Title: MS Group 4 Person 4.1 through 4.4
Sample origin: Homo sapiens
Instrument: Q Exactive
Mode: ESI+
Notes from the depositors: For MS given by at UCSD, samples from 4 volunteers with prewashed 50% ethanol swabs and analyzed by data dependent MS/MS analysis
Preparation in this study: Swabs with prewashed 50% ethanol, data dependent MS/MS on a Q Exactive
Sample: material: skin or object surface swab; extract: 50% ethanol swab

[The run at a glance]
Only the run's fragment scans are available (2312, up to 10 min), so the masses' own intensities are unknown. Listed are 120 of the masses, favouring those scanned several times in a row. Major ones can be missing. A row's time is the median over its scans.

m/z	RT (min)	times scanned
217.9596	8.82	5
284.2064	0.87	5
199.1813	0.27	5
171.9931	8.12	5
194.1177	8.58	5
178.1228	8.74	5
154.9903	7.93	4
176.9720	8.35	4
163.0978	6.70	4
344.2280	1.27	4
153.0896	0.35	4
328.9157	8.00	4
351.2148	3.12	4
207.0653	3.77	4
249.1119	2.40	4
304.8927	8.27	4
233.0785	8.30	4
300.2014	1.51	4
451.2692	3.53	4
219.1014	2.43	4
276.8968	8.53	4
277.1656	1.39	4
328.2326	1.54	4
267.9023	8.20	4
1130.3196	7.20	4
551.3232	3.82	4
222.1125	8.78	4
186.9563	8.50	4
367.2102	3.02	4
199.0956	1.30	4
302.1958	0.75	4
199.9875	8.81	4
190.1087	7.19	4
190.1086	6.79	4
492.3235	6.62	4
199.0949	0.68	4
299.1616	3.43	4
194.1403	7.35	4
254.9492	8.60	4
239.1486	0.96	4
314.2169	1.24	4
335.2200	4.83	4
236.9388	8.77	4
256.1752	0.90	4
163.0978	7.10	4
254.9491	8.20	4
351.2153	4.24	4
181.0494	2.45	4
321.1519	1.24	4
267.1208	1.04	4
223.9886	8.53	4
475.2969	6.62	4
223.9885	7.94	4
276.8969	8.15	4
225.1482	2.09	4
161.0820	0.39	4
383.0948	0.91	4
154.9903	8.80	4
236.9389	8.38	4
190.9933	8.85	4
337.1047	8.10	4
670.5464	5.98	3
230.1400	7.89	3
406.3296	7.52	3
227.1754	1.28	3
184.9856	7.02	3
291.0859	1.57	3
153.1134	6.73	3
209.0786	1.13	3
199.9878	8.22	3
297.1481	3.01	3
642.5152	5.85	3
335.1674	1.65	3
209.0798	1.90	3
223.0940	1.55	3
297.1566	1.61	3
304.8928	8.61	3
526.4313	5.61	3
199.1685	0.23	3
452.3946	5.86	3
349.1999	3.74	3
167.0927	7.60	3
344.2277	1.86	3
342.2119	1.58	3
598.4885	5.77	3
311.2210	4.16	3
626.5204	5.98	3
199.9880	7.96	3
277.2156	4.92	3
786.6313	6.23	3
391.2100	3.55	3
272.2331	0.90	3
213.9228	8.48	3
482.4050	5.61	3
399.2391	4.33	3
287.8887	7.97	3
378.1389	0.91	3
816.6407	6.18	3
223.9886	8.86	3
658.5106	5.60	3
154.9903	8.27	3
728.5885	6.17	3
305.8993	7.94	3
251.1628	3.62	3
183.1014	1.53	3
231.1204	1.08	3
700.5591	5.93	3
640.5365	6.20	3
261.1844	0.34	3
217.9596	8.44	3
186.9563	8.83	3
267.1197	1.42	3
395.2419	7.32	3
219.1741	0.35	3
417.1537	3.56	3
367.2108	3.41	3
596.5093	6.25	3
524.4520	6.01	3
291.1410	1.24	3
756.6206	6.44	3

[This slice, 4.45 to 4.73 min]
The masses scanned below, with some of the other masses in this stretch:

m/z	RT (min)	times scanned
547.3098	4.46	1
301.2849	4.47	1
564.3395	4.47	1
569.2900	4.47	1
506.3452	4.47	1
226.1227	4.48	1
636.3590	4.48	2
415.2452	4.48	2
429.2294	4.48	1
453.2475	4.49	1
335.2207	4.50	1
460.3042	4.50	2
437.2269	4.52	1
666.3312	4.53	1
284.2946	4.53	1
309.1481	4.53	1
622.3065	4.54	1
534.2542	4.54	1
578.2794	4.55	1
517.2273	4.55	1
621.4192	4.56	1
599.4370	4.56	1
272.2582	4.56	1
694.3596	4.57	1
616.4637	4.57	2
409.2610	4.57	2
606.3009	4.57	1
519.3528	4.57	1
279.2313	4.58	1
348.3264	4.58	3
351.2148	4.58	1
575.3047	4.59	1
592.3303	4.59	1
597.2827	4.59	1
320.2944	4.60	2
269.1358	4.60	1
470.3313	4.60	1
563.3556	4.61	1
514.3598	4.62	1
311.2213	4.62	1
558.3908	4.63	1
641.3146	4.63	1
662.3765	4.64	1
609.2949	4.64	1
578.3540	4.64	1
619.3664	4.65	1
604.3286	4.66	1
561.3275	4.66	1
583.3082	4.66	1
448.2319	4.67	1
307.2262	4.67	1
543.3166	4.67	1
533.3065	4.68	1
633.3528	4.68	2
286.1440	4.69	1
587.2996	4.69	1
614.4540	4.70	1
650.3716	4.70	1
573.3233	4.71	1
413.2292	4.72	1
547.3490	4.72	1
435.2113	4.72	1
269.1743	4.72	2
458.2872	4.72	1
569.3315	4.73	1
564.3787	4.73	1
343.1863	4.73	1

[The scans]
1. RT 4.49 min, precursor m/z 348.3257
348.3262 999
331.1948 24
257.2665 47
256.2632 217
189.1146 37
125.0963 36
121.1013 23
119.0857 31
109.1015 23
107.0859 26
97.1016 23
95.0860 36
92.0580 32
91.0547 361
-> C23H42NO+; most likely C23H42NO as [M]+. No structure assigned. Class: Benzene and substituted derivatives.
Fragment ions:
91.0547 C7H7+
95.0860 C7H11+
97.1016 C7H13+
107.0859 C8H11+
109.1015 C8H13+
119.0857 C9H11+
121.1013 C9H13+
125.0963 C8H13O+
256.2632 C16H34NO+ (loss of C7H8)
348.3262 C23H42NO+ precursor

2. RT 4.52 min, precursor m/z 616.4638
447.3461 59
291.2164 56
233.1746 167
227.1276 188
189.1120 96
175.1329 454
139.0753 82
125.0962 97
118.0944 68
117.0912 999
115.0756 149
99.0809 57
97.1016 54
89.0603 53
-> Tentatively PPG (10), CC(O)COC(C)COC(C)COC(C)COC(C)COC(C)COC(C)COC(C)COC(C)COC(C)CO (C30H62O11, [M+NH4]+).
Fragment ions:
89.0603 C4H9O2+
97.1016 C7H13+
99.0809 C6H11O+
115.0756 C6H11O2+
117.0912 C6H13O2+
125.0962 C8H13O+
139.0753 C8H11O2+
175.1329 C9H19O3+
189.1120 C9H17O4+
227.1276 C12H19O4+
233.1746 C12H25O4+
291.2164 C15H31O5+
Ranked candidates for C30H62O11 [M+NH4]+:
PPG (10), CC(O)COC(C)COC(C)COC(C)COC(C)COC(C)COC(C)COC(C)COC(C)COC(C)CO, p=66%
CC(O)COC(C)COC(C)COC(C)COC(C)COCC(C)OCC(C)OCC(C)OCC(C)OCC(C)O, p=7%
none of these, p=27%

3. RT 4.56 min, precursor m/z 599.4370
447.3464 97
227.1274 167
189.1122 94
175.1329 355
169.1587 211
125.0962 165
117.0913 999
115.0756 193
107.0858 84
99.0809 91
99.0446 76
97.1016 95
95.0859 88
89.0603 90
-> Comes out with scan 2, and the two masses fit one molecule, C30H62O11, as [M+NH4]+ there and [M+H]+ here. [M+H]+ of C30H62O11; a weak lead is PPG (10), CC(O)COC(C)COC(C)COC(C)COC(C)COC(C)COC(C)COC(C)COC(C)COC(C)CO or something close to it.
Fragment ions:
89.0603 C4H9O2+
95.0859 C7H11+
97.1016 C7H13+
99.0446 C5H7O2+
99.0809 C6H11O+
107.0858 C8H11+
115.0756 C6H11O2+
117.0913 C6H13O2+
125.0962 C8H13O+
169.1587 C11H21O+
175.1329 C9H19O3+
189.1122 C9H17O4+
227.1274 C12H19O4+
Ranked candidates for C30H62O11 [M+H]+:
PPG (10), CC(O)COC(C)COC(C)COC(C)COC(C)COC(C)COC(C)COC(C)COC(C)COC(C)CO, p=28%
none of these, p=72%

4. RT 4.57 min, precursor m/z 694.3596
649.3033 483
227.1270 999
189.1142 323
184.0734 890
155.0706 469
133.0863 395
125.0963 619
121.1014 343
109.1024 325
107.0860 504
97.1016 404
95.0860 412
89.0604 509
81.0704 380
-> Precursor loses C2H7N to 649.3033. Small ions: 155.0706 C8H11O3+, 125.0963 C8H13O+, 121.1014 C9H13+, 107.0860 C8H11+, 97.1016 C7H13+, 95.0860 C7H11+, 89.0604 C4H9O2+, 81.0704 C6H9+. Often a marker: 89.0604 (polyethylene glycol unit); isomers are possible.

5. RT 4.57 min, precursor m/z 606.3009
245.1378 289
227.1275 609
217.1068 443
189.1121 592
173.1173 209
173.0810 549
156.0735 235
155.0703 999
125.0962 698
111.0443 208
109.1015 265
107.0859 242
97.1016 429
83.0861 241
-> Small ions: 173.1173 C9H17O3+, 155.0703 C8H11O3+, 125.0962 C8H13O+, 111.0443 C6H7O2+, 109.1015 C8H13+, 107.0859 C8H11+, 97.1016 C7H13+, 83.0861 C6H11+.

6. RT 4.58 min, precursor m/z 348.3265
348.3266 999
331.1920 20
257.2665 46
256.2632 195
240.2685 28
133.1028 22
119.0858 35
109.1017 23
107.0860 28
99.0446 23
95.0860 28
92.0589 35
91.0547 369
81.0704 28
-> C23H42NO+; most likely C23H42NO as [M]+. No structure assigned.
Fragment ions:
81.0704 C6H9+
91.0547 C7H7+
95.0860 C7H11+
107.0860 C8H11+
109.1017 C8H13+
119.0858 C9H11+
240.2685 C16H34N+
256.2632 C16H34NO+ (loss of C7H8)
348.3266 C23H42NO+ precursor

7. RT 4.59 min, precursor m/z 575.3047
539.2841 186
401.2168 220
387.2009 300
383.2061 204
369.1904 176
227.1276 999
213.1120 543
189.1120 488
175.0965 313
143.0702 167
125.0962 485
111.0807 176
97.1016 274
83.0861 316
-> Tentative composition C28H47O12+.
Fragment ions:
83.0861 C6H11+
97.1016 C7H13+
111.0807 C7H11O+
125.0962 C8H13O+
143.0702 C7H11O3+
175.0965 C8H15O4+
189.1120 C9H17O4+
213.1120 C11H17O4+
227.1276 C12H19O4+
369.1904 C19H29O7+
383.2061 C20H31O7+
387.2009 C19H31O8+
401.2168 C20H33O8+
539.2841 C28H43O10+ (loss of 2 H2O)

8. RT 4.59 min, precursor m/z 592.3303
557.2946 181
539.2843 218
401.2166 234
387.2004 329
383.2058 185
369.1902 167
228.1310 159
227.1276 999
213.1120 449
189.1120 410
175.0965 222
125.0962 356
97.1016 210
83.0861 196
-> Tentative composition C28H50NO12+.
Fragment ions:
83.0861 C6H11+
97.1016 C7H13+
125.0962 C8H13O+
175.0965 C8H15O4+
189.1120 C9H17O4+
213.1120 C11H17O4+
227.1276 C12H19O4+
369.1902 C19H29O7+
383.2058 C20H31O7+
387.2004 C19H31O8+
401.2166 C20H33O8+
539.2843 C28H43O10+ (loss of 2 H2O + NH3)
557.2946 C28H45O11+ (loss of H2O + NH3)

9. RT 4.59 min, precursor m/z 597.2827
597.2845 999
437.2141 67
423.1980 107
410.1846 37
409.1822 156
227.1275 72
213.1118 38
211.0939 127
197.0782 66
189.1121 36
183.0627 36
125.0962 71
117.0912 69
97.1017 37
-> Small ions: 125.0962 C8H13O+, 117.0912 C6H13O2+, 97.1017 C7H13+.

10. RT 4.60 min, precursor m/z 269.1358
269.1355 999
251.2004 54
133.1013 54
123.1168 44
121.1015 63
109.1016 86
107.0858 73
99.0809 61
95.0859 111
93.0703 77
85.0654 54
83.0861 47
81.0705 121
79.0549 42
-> Tentative composition C12H22NaO5+.
Fragment ions:
79.0549 C6H7+
81.0705 C6H9+
83.0861 C6H11+
85.0654 C5H9O+
93.0703 C7H9+
95.0859 C7H11+
99.0809 C6H11O+
107.0858 C8H11+
109.1016 C8H13+
121.1015 C9H13+
123.1168 C9H15+
269.1355 C12H22NaO5+ precursor

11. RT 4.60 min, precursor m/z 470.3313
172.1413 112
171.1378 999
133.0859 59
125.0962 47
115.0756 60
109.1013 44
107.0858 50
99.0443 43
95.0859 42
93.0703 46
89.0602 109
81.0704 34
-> Tentatively CCCCCCCC(=O)OCCOCCOCCOCCOCCOCCOCCO (C22H44O9, [M+NH4]+).
Fragment ions:
89.0602 C4H9O2+
93.0703 C7H9+
95.0859 C7H11+
99.0443 C5H7O2+
107.0858 C8H11+
109.1013 C8H13+
115.0756 C6H11O2+
125.0962 C8H13O+
171.1378 C10H19O2+
Ranked candidates for C22H44O9 [M+NH4]+:
CCCCCCCC(=O)OCCOCCOCCOCCOCCOCCOCCO, p=57%
none of these, p=43%

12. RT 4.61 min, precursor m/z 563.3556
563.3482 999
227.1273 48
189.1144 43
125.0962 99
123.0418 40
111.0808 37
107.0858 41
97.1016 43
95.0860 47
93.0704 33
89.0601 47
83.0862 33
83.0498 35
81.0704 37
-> Small ions: 125.0962 C8H13O+, 111.0808 C7H11O+, 107.0858 C8H11+, 97.1016 C7H13+, 95.0860 C7H11+, 93.0704 C7H9+, 89.0601 C4H9O2+, 83.0862 C6H11+, 83.0498 C5H7O+, 81.0704 C6H9+. Often a marker: 89.0601 (polyethylene glycol unit); isomers are possible.

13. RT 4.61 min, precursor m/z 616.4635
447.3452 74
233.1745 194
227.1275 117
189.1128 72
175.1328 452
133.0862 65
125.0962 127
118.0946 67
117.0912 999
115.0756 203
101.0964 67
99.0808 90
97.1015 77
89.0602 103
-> Tentatively PPG (10), CC(O)COC(C)COC(C)COC(C)COC(C)COC(C)COC(C)COC(C)COC(C)COC(C)CO (C30H62O11, [M+NH4]+).
Fragment ions:
89.0602 C4H9O2+
97.1015 C7H13+
99.0808 C6H11O+
101.0964 C6H13O+
115.0756 C6H11O2+
117.0912 C6H13O2+
125.0962 C8H13O+
175.1328 C9H19O3+
189.1128 C9H17O4+
227.1275 C12H19O4+
233.1745 C12H25O4+
Ranked candidates for C30H62O11 [M+NH4]+:
PPG (10), CC(O)COC(C)COC(C)COC(C)COC(C)COC(C)COC(C)COC(C)COC(C)COC(C)CO, p=67%
CC(O)COC(C)COC(C)COC(C)COC(C)COCC(C)OCC(C)OCC(C)OCC(C)OCC(C)O, p=7%
none of these, p=26%

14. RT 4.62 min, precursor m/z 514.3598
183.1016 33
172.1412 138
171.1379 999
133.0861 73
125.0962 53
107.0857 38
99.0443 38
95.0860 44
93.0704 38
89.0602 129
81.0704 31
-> Small ions: 171.1379 C10H19O2+, 125.0962 C8H13O+, 89.0602 C4H9O2+.

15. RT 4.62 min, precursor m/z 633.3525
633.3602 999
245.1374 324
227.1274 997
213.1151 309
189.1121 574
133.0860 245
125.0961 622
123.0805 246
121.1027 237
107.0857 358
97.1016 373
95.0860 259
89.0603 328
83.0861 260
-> Small ions: 125.0961 C8H13O+, 123.0805 C8H11O+, 107.0857 C8H11+, 97.1016 C7H13+, 95.0860 C7H11+, 89.0603 C4H9O2+, 83.0861 C6H11+. Often a marker: 89.0603 (polyethylene glycol unit); isomers are possible.

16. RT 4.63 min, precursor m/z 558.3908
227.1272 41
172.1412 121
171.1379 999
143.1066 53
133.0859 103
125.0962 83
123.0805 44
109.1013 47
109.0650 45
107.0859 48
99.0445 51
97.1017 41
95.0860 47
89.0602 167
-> Ranked ion formulas (unconfirmed): C30H57NO6P+, score 0.52. The first would be C30H56NO6P as [M+H]+. Under C30H57NO6P+: peaks explained: 171.1379 C10H19O2+, 143.1066 C8H15O2+, 125.0962 C8H13O+, 123.0805 C8H11O+, 109.1013 C8H13+, 109.0650 C7H9O+, 107.0859 C8H11+, 99.0445 C5H7O2+, 97.1017 C7H13+, 95.0860 C7H11+.

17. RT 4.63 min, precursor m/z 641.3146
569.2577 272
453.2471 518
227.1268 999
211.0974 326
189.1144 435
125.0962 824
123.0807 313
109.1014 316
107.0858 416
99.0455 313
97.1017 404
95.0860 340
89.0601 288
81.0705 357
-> Tentative composition C30H50NaO13+. This ion alone may not settle the call.
Fragment ions:
81.0705 C6H9+
89.0601 C4H9O2+
95.0860 C7H11+
97.1017 C7H13+
107.0858 C8H11+
109.1014 C8H13+
123.0807 C8H11O+
125.0962 C8H13O+
211.0974 C11H15O4+

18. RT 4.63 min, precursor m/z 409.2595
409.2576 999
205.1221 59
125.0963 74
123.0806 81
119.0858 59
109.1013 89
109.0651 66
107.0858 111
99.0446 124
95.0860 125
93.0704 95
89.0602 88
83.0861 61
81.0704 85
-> Tentative composition C23H37O6+. The call may need more than this one scan.
Fragment ions:
81.0704 C6H9+
83.0861 C6H11+
93.0704 C7H9+
95.0860 C7H11+
99.0446 C5H7O2+
107.0858 C8H11+
109.0651 C7H9O+
109.1013 C8H13+
119.0858 C9H11+
123.0806 C8H11O+
125.0963 C8H13O+
205.1221 C13H17O2+
409.2576 C23H37O6+ precursor

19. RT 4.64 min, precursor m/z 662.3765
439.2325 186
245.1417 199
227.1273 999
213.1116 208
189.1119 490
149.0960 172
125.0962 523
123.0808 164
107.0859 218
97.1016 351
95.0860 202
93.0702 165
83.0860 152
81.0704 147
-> Small ions: 149.0960 C10H13O+, 125.0962 C8H13O+, 123.0808 C8H11O+, 107.0859 C8H11+, 97.1016 C7H13+, 95.0860 C7H11+, 93.0702 C7H9+, 83.0860 C6H11+, 81.0704 C6H9+. Ranked ion formulas (unconfirmed): C32H56NO13+, score 0.10.

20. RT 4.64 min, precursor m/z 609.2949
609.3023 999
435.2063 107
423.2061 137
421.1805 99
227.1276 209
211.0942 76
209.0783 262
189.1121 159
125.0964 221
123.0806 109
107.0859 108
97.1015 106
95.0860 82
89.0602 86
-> Small ions: 125.0964 C8H13O+, 123.0806 C8H11O+, 107.0859 C8H11+, 97.1015 C7H13+, 95.0860 C7H11+, 89.0602 C4H9O2+. Often a marker: 89.0602 (polyethylene glycol unit); isomers are possible.

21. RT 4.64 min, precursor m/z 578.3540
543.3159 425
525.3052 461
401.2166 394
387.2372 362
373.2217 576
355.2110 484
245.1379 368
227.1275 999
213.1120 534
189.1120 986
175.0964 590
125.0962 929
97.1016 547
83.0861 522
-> Tentative composition C28H52NO11+.
Fragment ions:
83.0861 C6H11+
97.1016 C7H13+
125.0962 C8H13O+
175.0964 C8H15O4+
189.1120 C9H17O4+
213.1120 C11H17O4+
227.1275 C12H19O4+
245.1379 C12H21O5+
355.2110 C19H31O6+
373.2217 C19H33O7+
387.2372 C20H35O7+
401.2166 C20H33O8+
525.3052 C28H45O9+ (loss of 2 H2O + NH3)
543.3159 C28H47O10+ (loss of H2O + NH3)

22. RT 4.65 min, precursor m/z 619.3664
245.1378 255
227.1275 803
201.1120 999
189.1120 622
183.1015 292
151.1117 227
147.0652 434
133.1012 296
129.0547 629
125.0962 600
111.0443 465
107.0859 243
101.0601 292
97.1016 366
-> Tentative composition C31H55O12+. This ion alone may not settle the call.
Fragment ions:
97.1016 C7H13+
101.0601 C5H9O2+
107.0859 C8H11+
111.0443 C6H7O2+
125.0962 C8H13O+
129.0547 C6H9O3+
147.0652 C6H11O4+
151.1117 C10H15O+
183.1015 C10H15O3+
189.1120 C9H17O4+
201.1120 C10H17O4+
227.1275 C12H19O4+
245.1378 C12H21O5+

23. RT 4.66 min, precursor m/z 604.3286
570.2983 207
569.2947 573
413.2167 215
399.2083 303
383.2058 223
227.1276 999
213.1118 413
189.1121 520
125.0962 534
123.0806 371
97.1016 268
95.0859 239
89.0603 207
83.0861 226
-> Small ions: 125.0962 C8H13O+, 123.0806 C8H11O+, 97.1016 C7H13+, 95.0859 C7H11+, 89.0603 C4H9O2+, 83.0861 C6H11+. Often a marker: 89.0603 (polyethylene glycol unit); isomers are possible.

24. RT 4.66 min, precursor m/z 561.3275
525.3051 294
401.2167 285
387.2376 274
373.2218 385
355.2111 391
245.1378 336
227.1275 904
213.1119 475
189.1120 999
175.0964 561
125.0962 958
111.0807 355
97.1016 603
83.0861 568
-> Tentative composition C28H49O11+.
Fragment ions:
83.0861 C6H11+
97.1016 C7H13+
111.0807 C7H11O+
125.0962 C8H13O+
175.0964 C8H15O4+
189.1120 C9H17O4+
213.1119 C11H17O4+
227.1275 C12H19O4+
245.1378 C12H21O5+
355.2111 C19H31O6+
373.2218 C19H33O7+
387.2376 C20H35O7+
401.2167 C20H33O8+
525.3051 C28H45O9+ (loss of 2 H2O)

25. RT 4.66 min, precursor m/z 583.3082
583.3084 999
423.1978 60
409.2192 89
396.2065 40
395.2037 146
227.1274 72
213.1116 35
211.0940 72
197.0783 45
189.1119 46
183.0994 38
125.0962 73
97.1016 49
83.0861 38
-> Tentative composition C28H48NaO11+.
Fragment ions:
83.0861 C6H11+
97.1016 C7H13+
125.0962 C8H13O+
183.0994 C8H16NaO3+
189.1119 C9H17O4+
197.0783 C8H14NaO4+
211.0940 C9H16NaO4+
213.1116 C11H17O4+
227.1274 C12H19O4+
395.2037 C19H32NaO7+
409.2192 C20H34NaO7+
423.1978 C20H32NaO8+
583.3084 C28H48NaO11+ precursor

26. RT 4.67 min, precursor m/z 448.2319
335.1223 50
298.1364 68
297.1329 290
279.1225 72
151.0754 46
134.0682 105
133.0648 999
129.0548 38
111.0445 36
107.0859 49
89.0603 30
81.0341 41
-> C24H34NO7+; most likely C24H30O7 as [M+NH4]+. No structure assigned.
Fragment ions:
81.0341 C5H5O+
107.0859 C8H11+
133.0648 C9H9O+
151.0754 C9H11O2+
279.1225 C15H19O5+
297.1329 C15H21O6+

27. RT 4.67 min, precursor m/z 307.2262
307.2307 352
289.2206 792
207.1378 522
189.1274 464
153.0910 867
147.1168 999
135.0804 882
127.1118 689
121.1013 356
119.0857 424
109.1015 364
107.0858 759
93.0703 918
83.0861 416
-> C19H31O3+; most likely C19H30O3 as [M+H]+. No structure assigned.
Fragment ions:
83.0861 C6H11+
93.0703 C7H9+
107.0858 C8H11+
109.1015 C8H13+
119.0857 C9H11+
121.1013 C9H13+
127.1118 C8H15O+
135.0804 C9H11O+
147.1168 C11H15+
153.0910 C9H13O2+
189.1274 C13H17O+
207.1378 C13H19O2+

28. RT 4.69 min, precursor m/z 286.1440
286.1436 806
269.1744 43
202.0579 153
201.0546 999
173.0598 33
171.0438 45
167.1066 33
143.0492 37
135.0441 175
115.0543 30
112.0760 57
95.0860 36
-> Formula C17H19NO3, ion [M+H]+. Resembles Piperine (O=C(C=CC=Cc1ccc2c(c1)OCO2)N1CCCCC1) but not peak for peak; possibly an isomer.
Fragment ions:
112.0760 C6H10NO+
115.0543 C9H7+
135.0441 C8H7O2+
143.0492 C10H7O+
171.0438 C11H7O2+
173.0598 C11H9O2+
201.0546 C12H9O3+ (loss of C5H11N)
286.1436 C17H20NO3+ precursor

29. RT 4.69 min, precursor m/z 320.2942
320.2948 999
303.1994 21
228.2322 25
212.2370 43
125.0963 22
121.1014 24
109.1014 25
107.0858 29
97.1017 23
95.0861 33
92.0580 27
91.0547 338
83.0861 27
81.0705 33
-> C21H38NO+; most likely C21H38NO as [M]+. No structure assigned.
Fragment ions:
81.0705 C6H9+
83.0861 C6H11+
91.0547 C7H7+
95.0861 C7H11+
97.1017 C7H13+
107.0858 C8H11+
109.1014 C8H13+
121.1014 C9H13+
125.0963 C8H13O+
212.2370 C14H30N+
228.2322 C14H30NO+ (loss of C7H8)
320.2948 C21H38NO+ precursor
Ranked candidates for C21H38NO [M]+:
benzyl-(2-hydroxydodecyl)-dimethylazanium, CCCCCCCCCCC(O)C[N+](C)(C)Cc1ccccc1, p=40%
none of these, p=60%

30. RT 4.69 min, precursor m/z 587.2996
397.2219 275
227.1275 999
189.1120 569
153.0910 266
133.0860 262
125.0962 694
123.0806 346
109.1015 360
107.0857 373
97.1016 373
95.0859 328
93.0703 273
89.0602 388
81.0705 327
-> Small ions: 125.0962 C8H13O+, 123.0806 C8H11O+, 109.1015 C8H13+, 107.0857 C8H11+, 97.1016 C7H13+, 95.0859 C7H11+, 93.0703 C7H9+, 89.0602 C4H9O2+, 81.0705 C6H9+. Often a marker: 89.0602 (polyethylene glycol unit); isomers are possible.

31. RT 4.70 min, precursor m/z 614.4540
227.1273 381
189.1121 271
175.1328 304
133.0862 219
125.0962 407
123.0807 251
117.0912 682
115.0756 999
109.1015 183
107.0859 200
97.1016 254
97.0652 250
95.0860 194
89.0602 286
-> Small ions: 125.0962 C8H13O+, 123.0807 C8H11O+, 117.0912 C6H13O2+, 115.0756 C6H11O2+, 109.1015 C8H13+, 107.0859 C8H11+, 97.1016 C7H13+, 97.0652 C6H9O+, 95.0860 C7H11+, 89.0602 C4H9O2+. Often a marker: 89.0602 (polyethylene glycol unit); isomers are possible.

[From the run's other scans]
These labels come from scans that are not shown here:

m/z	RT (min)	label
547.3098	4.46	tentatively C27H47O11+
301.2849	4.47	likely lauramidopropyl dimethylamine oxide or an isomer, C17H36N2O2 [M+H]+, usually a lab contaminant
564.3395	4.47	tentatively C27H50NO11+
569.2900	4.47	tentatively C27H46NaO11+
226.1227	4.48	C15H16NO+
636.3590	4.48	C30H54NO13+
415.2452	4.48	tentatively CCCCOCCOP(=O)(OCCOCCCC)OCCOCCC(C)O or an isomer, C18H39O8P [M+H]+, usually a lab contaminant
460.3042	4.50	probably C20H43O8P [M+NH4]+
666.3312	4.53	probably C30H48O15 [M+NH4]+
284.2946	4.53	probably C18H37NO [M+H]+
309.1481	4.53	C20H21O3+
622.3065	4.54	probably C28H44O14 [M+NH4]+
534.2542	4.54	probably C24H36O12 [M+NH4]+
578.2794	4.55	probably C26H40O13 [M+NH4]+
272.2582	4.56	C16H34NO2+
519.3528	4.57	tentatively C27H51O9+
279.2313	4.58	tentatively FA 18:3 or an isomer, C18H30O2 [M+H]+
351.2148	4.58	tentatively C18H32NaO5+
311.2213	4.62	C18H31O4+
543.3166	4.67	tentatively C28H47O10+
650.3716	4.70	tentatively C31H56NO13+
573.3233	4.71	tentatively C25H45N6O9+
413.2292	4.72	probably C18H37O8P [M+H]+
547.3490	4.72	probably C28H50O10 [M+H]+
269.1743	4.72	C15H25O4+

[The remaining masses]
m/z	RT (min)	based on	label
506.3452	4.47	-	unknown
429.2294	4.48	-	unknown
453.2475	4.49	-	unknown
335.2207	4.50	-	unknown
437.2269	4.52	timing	probably [M+Na]+ of the molecule that gives 415.2452 (tentatively CCCCOCCOP(=O)(OCCOCCCC)OCCOCCC(C)O or an isomer), usually a lab contaminant
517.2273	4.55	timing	probably [M+H]+ of the molecule that gives 534.2542 (C24H36O12)
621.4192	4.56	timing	probably [M+Na]+ of the molecule that gives 599.4370 (tentatively PPG (10) or an isomer), usually a lab contaminant
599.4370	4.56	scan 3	tentatively PPG (10) or an isomer, C30H62O11 [M+H]+, usually a lab contaminant
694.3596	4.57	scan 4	unknown
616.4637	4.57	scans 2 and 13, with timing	probably [M+NH4]+ of the molecule that gives 599.4370 (tentatively PPG (10) or an isomer), usually a lab contaminant
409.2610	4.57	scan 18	tentatively C23H37O6+
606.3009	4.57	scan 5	unknown
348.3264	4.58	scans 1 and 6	probably C23H42NO [M]+
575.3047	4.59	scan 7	tentatively C28H47O12+
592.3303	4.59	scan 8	tentatively C28H50NO12+
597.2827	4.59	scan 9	unknown
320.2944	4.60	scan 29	probably C21H38NO [M]+
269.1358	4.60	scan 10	tentatively C12H22NaO5+
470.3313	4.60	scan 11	tentatively CCCCCCCC(=O)OCCOCCOCCOCCOCCOCCOCCO, C22H44O9 [M+NH4]+, usually a lab contaminant
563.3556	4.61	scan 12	unknown
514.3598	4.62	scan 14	unknown
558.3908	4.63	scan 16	unknown
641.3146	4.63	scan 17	tentatively C30H50NaO13+
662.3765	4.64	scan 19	unknown
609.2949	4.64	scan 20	unknown
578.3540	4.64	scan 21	tentatively C28H52NO11+
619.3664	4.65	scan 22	tentatively C31H55O12+
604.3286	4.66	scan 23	unknown
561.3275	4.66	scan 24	tentatively C28H49O11+
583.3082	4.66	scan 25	tentatively C28H48NaO11+
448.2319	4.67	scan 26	probably C24H30O7 [M+NH4]+
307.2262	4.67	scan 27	probably C19H30O3 [M+H]+
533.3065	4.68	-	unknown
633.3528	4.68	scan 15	unknown
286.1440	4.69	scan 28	tentatively Piperine or an isomer, C17H19NO3 [M+H]+
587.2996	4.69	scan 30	unknown
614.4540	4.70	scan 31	unknown
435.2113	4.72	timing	probably [M+Na]+ of the molecule that gives 413.2292 (C18H37O8P)
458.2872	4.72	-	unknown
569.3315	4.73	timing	probably [M+Na]+ of the molecule that gives 547.3490 (C28H50O10)
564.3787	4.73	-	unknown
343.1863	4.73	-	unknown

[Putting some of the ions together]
- At 4.48 min, 2 masses probably come from one molecule, tentatively CCCCOCCOP(=O)(OCCOCCCC)OCCOCCC(C)O or an isomer (C18H39O8P), usually a lab contaminant: 415.2452 [M+H]+ and 437.2269 [M+Na]+.
- At 4.54 min, 2 masses probably come from one molecule, C24H36O12: 534.2542 [M+NH4]+ and 517.2273 [M+H]+.
- At 4.56 min, 3 masses probably come from one molecule, tentatively PPG (10) or an isomer (C30H62O11), usually a lab contaminant: 599.4370 [M+H]+, 621.4192 [M+Na]+ and 616.4637 [M+NH4]+.
- At 4.72 min, 2 masses probably come from one molecule, C18H37O8P: 413.2292 [M+H]+ and 435.2113 [M+Na]+.
- At 4.72 min, 2 masses probably come from one molecule, C28H50O10: 547.3490 [M+H]+ and 569.3315 [M+Na]+.